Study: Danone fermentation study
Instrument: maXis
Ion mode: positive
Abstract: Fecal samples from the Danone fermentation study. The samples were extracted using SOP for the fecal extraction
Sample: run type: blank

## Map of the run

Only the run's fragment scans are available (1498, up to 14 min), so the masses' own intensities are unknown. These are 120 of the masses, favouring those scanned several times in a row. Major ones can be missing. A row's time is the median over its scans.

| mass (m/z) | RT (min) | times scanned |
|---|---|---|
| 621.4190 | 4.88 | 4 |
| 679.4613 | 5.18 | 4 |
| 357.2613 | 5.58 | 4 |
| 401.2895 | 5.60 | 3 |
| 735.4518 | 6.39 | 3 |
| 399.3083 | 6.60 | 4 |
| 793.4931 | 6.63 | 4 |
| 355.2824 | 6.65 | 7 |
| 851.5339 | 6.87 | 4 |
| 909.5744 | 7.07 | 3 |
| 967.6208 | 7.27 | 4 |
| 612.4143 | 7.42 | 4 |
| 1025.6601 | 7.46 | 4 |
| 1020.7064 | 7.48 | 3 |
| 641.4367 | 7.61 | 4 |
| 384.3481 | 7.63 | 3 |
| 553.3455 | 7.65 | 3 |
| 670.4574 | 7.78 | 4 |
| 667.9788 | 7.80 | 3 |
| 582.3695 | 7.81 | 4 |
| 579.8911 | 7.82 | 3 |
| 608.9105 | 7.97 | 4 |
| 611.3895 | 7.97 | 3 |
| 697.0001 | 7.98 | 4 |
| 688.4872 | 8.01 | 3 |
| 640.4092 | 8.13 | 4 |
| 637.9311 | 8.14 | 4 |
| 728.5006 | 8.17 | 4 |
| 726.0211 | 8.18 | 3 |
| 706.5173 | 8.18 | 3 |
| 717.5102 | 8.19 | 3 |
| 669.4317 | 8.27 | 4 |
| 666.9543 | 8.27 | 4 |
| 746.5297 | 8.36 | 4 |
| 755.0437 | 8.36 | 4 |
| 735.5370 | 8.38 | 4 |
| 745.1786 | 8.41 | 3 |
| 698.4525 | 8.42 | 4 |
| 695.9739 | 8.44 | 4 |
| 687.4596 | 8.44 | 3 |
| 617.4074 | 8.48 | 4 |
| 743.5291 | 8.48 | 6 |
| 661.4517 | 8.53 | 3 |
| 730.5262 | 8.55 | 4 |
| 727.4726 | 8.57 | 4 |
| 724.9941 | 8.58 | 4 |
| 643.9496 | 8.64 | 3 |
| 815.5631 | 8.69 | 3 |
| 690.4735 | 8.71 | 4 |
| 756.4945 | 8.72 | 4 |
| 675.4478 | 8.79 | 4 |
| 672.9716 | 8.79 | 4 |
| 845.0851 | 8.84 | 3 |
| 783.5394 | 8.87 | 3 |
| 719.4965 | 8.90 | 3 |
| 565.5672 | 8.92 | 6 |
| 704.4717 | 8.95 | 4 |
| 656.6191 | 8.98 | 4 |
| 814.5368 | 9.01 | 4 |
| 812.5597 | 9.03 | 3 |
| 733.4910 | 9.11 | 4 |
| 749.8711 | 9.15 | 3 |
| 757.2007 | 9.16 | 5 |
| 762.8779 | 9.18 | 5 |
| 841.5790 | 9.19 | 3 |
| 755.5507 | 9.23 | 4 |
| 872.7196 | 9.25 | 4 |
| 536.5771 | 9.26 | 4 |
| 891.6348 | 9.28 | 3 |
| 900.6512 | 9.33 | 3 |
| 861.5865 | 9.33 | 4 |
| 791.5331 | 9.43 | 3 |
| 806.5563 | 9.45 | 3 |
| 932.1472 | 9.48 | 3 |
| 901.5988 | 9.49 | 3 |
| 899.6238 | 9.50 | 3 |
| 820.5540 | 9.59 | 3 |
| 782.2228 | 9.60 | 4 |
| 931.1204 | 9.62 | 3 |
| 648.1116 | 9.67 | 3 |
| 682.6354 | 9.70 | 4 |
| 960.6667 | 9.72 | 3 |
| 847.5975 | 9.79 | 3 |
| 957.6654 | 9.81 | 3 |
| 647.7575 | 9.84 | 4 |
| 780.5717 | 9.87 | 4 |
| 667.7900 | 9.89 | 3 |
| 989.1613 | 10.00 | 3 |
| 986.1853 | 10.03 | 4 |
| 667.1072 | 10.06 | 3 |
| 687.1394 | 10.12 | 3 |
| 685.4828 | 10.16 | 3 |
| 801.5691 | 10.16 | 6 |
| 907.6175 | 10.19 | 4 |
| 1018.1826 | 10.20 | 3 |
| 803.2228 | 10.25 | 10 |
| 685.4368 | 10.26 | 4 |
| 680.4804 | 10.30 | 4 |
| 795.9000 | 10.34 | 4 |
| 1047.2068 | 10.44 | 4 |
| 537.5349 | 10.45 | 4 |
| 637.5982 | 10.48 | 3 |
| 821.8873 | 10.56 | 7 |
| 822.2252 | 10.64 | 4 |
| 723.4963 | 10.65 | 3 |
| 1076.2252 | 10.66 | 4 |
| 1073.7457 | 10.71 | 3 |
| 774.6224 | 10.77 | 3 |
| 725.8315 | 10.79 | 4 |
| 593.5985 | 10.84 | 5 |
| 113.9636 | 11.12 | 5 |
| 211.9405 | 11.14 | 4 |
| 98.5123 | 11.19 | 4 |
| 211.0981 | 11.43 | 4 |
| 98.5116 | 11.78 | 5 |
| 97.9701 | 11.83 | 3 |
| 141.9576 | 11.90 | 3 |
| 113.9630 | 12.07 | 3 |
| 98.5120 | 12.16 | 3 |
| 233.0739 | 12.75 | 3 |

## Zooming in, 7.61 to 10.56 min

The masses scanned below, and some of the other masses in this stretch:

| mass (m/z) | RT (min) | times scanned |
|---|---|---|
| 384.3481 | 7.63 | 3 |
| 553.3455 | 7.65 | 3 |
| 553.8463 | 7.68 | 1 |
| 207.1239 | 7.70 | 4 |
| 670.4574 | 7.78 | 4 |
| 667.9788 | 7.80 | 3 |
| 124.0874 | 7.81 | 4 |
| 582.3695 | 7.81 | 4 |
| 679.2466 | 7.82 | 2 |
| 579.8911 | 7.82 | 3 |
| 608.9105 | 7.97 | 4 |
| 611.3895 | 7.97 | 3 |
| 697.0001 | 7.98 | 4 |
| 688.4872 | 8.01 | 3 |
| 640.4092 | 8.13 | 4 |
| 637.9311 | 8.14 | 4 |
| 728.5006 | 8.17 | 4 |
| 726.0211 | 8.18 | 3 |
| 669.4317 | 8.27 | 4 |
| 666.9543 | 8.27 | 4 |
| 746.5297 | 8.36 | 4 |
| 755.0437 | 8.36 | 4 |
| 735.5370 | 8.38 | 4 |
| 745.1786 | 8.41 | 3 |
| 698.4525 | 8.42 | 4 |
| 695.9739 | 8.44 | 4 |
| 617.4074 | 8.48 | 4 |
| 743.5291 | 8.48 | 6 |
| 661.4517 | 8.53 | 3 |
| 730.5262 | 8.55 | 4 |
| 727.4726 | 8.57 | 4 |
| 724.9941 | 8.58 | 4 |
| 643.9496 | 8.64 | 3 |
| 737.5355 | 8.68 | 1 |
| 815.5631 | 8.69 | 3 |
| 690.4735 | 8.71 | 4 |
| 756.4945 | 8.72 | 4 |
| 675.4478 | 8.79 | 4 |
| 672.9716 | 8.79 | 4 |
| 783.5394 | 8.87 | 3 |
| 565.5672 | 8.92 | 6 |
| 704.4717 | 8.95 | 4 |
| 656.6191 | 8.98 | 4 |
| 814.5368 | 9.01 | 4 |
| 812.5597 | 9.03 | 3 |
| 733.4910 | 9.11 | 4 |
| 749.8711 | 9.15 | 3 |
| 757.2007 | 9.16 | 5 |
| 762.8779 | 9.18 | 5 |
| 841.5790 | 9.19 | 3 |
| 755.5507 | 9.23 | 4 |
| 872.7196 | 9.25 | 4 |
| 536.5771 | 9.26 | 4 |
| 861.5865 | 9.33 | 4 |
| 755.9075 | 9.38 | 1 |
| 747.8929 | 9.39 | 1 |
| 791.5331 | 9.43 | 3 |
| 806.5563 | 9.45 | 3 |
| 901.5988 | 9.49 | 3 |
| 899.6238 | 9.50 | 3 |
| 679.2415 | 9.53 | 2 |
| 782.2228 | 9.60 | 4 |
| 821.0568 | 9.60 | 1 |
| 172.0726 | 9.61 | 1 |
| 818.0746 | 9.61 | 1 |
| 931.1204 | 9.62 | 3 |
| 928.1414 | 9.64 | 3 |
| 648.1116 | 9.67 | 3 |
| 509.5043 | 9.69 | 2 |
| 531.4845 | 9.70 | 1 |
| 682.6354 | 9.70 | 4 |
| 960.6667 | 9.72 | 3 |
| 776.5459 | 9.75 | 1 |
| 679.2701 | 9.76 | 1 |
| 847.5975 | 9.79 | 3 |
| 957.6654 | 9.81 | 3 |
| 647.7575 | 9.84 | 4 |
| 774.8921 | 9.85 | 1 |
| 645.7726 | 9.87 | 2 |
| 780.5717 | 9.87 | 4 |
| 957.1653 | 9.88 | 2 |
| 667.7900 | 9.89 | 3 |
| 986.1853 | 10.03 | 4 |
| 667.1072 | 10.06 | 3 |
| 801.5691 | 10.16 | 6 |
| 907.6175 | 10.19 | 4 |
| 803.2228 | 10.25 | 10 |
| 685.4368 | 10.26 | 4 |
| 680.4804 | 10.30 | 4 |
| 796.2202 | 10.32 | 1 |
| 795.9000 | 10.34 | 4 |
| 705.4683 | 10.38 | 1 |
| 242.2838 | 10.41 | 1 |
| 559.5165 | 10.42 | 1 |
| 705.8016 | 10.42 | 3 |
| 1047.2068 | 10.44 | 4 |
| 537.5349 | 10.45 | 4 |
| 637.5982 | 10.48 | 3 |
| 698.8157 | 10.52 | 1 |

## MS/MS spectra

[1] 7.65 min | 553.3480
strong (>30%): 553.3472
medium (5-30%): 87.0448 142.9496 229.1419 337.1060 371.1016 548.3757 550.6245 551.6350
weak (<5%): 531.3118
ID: By mass alone: 87.0448 C4H7O2+.

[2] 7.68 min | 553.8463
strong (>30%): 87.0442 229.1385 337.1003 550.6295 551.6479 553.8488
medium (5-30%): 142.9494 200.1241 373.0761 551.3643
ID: By mass alone: 87.0442 C4H7O2+.

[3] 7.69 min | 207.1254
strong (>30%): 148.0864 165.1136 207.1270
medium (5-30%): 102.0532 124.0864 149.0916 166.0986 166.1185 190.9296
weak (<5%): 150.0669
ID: Neutral losses: C2H2O to 165.1136. By mass alone: 148.0864 C8H10N3+, 124.0864 C6H10N3+.

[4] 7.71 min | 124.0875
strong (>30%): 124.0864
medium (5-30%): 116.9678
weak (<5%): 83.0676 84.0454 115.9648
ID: Ion formula probably C6H10N3+. This scan alone may not settle the call.

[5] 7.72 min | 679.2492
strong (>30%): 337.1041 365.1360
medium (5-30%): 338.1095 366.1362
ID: Formula candidates: C35H39N2O12+, score 0.08.

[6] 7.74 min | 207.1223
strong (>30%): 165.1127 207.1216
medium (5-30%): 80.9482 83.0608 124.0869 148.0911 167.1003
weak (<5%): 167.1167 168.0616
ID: Neutral losses: C2H2O to 165.1127. By mass alone: 83.0608 C4H7N2+.

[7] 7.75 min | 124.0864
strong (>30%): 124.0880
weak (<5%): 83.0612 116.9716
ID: Ion formula C6H10N3+; adduct and structure open. This scan alone may not settle the call. (p = 0.90).
Peaks: 83.0612: C4H7N2+ loss of C2H3N | 124.0880: C6H10N3+ precursor

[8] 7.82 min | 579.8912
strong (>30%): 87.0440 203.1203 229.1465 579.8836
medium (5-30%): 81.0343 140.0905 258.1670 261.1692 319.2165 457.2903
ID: By mass alone: 87.0440 C4H7O2+, 81.0343 C5H5O+.

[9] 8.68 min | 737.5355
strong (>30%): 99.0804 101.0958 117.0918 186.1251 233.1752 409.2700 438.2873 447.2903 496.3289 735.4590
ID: By mass alone: 117.0918 C6H13O2+, 99.0804 C6H11O+.

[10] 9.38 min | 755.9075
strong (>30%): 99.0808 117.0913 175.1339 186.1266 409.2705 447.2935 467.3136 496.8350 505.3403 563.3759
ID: By mass alone: 117.0913 C6H13O2+, 99.0808 C6H11O+.

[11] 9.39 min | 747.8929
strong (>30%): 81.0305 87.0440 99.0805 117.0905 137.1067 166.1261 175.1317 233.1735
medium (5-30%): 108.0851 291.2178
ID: By mass alone: 137.1067 C8H13N2+, 99.0805 C6H11O+, 87.0440 C4H7O2+.

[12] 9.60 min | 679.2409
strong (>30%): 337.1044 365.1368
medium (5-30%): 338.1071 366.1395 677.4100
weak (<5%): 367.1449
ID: Ion formula probably C35H35N8O5S+. This scan alone may not settle the call. (p = 0.70).
Ranked candidates for C35H34N8O5S [M+H]+: [C-]#[N+]C(=Cc1cc2c(s1)-c1ccc(N(C)CCOC(=O)NCc3ccc(COc4nc(N)nc5nc[nH]c45)cc3)cc1C2(C)C)C(=O)OC (0.13) | COC(=O)C(C#N)=Cc1cc2c(s1)-c1ccc(N(C)CCOC(=O)NCc3ccc(COc4nc(N)nc5nc[nH]c45)cc3)cc1C2(C)C (0.07) | other (0.80)

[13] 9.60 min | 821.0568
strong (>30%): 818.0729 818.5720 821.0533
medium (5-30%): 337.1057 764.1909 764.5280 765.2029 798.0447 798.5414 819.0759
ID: No confident match or formula.

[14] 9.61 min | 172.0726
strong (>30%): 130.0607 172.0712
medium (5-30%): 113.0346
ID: C6H10N3O3+; most likely C6H9N3O3 as [M+H]+. No structure assigned. This scan alone may not settle the call. (p = 0.81).
Peaks: 113.0346: C4H5N2O2+ loss of C2H5NO | 130.0607: C4H8N3O2+ loss of C2H2O | 172.0712: C6H10N3O3+ precursor

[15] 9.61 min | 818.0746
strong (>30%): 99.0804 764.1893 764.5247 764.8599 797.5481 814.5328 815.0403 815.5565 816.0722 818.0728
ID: By mass alone: 99.0804 C6H11O+.

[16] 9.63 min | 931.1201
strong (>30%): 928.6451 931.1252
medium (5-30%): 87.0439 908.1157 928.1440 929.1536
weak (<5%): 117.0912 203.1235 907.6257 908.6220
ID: By mass alone: 117.0912 C6H13O2+, 87.0439 C4H7O2+.

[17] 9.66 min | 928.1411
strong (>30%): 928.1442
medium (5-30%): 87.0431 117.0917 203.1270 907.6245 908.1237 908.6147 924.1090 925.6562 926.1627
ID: By mass alone: 117.0917 C6H13O2+, 87.0431 C4H7O2+.

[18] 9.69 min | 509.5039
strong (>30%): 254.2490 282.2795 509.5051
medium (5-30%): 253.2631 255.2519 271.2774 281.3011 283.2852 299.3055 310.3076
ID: Ion formula C32H65N2O2+; adduct and structure open. This scan alone may not settle the call.

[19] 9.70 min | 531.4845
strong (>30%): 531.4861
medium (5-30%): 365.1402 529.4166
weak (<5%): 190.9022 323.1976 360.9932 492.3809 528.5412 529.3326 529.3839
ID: Ion formula probably C32H64N2NaO2+. Another ion of the same compound would help confirm this.

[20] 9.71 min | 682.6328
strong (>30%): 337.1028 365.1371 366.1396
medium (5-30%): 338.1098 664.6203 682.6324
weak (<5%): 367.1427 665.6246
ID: Ion formula C42H84NO5+; adduct and structure open.

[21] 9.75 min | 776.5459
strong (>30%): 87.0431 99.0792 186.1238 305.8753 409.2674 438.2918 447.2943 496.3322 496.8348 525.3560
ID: By mass alone: 87.0431 C4H7O2+.

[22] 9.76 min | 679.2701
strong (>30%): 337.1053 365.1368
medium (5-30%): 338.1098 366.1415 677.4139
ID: Formula candidates: C32H43N2O14+, score 0.10.

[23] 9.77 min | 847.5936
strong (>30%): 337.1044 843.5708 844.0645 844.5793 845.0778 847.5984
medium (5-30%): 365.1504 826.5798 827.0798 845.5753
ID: Unknown.

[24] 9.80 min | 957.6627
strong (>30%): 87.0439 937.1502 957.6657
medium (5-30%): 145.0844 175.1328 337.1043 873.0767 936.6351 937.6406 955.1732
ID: By mass alone: 87.0439 C4H7O2+.

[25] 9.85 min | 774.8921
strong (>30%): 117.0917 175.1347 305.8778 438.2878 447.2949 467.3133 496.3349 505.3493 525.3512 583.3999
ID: By mass alone: 117.0917 C6H13O2+.

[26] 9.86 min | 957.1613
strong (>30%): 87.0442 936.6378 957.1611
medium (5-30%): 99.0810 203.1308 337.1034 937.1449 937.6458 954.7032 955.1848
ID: By mass alone: 99.0810 C6H11O+, 87.0442 C4H7O2+.

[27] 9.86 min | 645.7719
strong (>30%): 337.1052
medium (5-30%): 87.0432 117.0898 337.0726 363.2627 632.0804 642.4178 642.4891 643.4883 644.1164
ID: By mass alone: 87.0432 C4H7O2+.

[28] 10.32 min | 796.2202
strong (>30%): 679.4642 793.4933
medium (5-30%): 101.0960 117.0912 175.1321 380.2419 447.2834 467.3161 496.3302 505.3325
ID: By mass alone: 117.0912 C6H13O2+.

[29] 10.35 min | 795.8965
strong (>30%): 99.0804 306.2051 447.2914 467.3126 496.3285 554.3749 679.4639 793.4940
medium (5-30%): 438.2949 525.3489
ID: Unknown.

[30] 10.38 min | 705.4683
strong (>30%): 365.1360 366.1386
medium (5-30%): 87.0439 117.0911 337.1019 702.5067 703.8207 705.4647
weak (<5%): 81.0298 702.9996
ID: By mass alone: 117.0911 C6H13O2+, 87.0439 C4H7O2+.

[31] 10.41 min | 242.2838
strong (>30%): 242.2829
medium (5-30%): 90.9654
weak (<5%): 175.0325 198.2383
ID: Ion formula C16H36N+; adduct and structure open.

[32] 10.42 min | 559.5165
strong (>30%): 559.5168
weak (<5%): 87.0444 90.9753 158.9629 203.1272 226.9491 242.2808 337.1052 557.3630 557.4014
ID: Ion formula C34H68N2NaO2+; adduct and structure open. Another ion of the same compound would help confirm this.

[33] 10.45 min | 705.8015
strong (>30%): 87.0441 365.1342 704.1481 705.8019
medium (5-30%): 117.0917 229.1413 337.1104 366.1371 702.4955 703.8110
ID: By mass alone: 117.0917 C6H13O2+, 87.0441 C4H7O2+.

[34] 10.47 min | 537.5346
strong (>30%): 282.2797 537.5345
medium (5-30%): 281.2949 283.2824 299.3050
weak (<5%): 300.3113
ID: [M+H]+ of C34H68N2O2; a weak lead is N-[2-(hexadecanoylamino)ethyl]hexadecanamide, CCCCCCCCCCCCCCCC(=O)NCCNC(=O)CCCCCCCCCCCCCCC or something close to it. (p = 0.68). Likely class: Fatty Acyls.
Peaks: 281.2949: C18H37N2+ | 282.2797: C18H36NO+ | 299.3050: C18H39N2O+ | 537.5345: C34H69N2O2+ precursor

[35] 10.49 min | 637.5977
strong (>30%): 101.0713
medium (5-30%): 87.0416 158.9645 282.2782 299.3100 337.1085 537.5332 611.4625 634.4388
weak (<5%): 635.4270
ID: Likely inorganic or metal-containing ion. This scan alone may not settle the call. (p = 0.72)

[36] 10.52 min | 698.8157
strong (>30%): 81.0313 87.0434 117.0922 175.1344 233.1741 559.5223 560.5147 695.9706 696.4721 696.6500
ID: By mass alone: 87.0434 C4H7O2+.

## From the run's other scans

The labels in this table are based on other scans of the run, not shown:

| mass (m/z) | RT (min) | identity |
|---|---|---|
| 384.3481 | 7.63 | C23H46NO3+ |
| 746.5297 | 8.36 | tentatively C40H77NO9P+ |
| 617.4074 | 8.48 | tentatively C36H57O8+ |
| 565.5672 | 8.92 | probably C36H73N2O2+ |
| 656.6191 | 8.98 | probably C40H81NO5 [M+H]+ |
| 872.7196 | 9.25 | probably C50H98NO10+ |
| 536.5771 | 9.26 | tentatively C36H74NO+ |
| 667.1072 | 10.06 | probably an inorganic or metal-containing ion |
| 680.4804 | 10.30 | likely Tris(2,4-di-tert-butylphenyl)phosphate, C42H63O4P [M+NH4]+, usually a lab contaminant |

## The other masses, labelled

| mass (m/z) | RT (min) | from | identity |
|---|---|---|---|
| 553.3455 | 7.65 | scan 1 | unlabelled |
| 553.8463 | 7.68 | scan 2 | unlabelled |
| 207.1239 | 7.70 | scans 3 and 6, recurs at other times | unlabelled (perhaps background, or a peak's tail) |
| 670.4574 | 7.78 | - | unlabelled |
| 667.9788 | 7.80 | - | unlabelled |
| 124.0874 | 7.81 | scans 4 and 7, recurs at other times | tentatively C6H10N3+ (perhaps background, or a peak's tail) |
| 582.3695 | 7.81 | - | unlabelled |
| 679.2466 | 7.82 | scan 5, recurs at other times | unlabelled (perhaps background, or a peak's tail) |
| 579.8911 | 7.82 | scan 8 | unlabelled |
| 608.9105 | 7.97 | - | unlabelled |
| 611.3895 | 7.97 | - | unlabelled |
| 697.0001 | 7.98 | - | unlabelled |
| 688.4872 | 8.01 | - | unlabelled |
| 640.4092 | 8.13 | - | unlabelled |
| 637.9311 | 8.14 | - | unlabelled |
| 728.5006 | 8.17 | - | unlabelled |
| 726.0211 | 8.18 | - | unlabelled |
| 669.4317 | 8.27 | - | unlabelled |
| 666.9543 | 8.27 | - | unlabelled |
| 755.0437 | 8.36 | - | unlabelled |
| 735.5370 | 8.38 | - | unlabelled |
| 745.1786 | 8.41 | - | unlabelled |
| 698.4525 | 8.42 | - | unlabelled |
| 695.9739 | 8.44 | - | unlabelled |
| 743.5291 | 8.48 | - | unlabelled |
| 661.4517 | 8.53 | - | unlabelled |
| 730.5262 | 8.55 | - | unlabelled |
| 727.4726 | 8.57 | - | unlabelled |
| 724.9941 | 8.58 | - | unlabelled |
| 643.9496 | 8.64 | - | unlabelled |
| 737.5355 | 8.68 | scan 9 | unlabelled |
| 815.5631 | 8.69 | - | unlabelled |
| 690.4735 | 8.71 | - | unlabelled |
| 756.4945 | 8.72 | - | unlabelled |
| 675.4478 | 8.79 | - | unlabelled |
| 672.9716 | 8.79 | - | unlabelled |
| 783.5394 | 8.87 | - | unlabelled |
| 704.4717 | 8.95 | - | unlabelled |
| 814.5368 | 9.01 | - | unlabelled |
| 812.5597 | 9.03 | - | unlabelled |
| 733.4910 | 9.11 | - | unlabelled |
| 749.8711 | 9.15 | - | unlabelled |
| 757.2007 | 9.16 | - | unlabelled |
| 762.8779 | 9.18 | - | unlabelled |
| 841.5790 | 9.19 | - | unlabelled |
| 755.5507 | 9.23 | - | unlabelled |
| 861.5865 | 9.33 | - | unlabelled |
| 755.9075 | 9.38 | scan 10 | unlabelled |
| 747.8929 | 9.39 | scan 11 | unlabelled |
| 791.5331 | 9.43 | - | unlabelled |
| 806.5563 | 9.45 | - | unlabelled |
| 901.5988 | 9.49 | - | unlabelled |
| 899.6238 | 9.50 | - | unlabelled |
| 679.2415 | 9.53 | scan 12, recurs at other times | tentatively C35H35N8O5S+ (perhaps background, or a peak's tail) |
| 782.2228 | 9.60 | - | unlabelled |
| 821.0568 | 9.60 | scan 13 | unlabelled |
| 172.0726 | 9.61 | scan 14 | probably C6H9N3O3 [M+H]+ |
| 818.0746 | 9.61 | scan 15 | unlabelled |
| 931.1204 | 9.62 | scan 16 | unlabelled |
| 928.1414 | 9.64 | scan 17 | unlabelled |
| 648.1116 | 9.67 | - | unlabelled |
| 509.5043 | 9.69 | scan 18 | probably C32H65N2O2+ |
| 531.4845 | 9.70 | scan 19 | tentatively C32H64N2NaO2+ |
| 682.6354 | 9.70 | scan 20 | probably C42H84NO5+ |
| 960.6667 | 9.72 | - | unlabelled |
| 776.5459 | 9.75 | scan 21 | unlabelled |
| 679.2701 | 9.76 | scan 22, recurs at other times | unlabelled (perhaps background, or a peak's tail) |
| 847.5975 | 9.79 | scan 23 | unlabelled |
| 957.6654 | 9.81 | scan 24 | unlabelled |
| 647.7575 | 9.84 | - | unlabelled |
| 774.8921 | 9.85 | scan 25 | unlabelled |
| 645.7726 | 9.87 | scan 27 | unlabelled |
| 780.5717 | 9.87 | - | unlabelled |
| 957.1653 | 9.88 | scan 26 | unlabelled |
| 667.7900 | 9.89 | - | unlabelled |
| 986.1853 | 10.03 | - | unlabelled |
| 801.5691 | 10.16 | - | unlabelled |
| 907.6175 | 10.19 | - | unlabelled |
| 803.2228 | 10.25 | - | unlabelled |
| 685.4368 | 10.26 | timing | probably [M+Na]+ of the molecule that gives 680.4804 (likely Tris(2,4-di-tert-butylphenyl)phosphate), usually a lab contaminant |
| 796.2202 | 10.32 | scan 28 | unlabelled |
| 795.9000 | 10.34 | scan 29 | unlabelled |
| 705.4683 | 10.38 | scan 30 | unlabelled |
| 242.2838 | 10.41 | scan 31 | probably C16H36N+ |
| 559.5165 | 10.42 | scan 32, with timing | probably [M+Na]+ of the molecule that gives 537.5349 (tentatively N-[2-(hexadecanoylamino)ethyl]hexadecanamide or an isomer), usually a lab contaminant |
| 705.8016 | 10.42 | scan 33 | unlabelled |
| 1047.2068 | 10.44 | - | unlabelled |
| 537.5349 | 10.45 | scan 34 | tentatively N-[2-(hexadecanoylamino)ethyl]hexadecanamide or an isomer, C34H68N2O2 [M+H]+, usually a lab contaminant |
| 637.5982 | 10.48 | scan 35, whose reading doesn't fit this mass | unlabelled |
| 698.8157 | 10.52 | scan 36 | unlabelled |

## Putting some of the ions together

- At 10.30 min, 2 masses probably come from one molecule, likely Tris(2,4-di-tert-butylphenyl)phosphate (C42H63O4P), usually a lab contaminant: 680.4804 [M+NH4]+ and 685.4368 [M+Na]+.
- At 10.45 min, 2 masses probably come from one molecule, tentatively N-[2-(hexadecanoylamino)ethyl]hexadecanamide or an isomer (C34H68N2O2), usually a lab contaminant: 537.5349 [M+H]+ and 559.5165 [M+Na]+.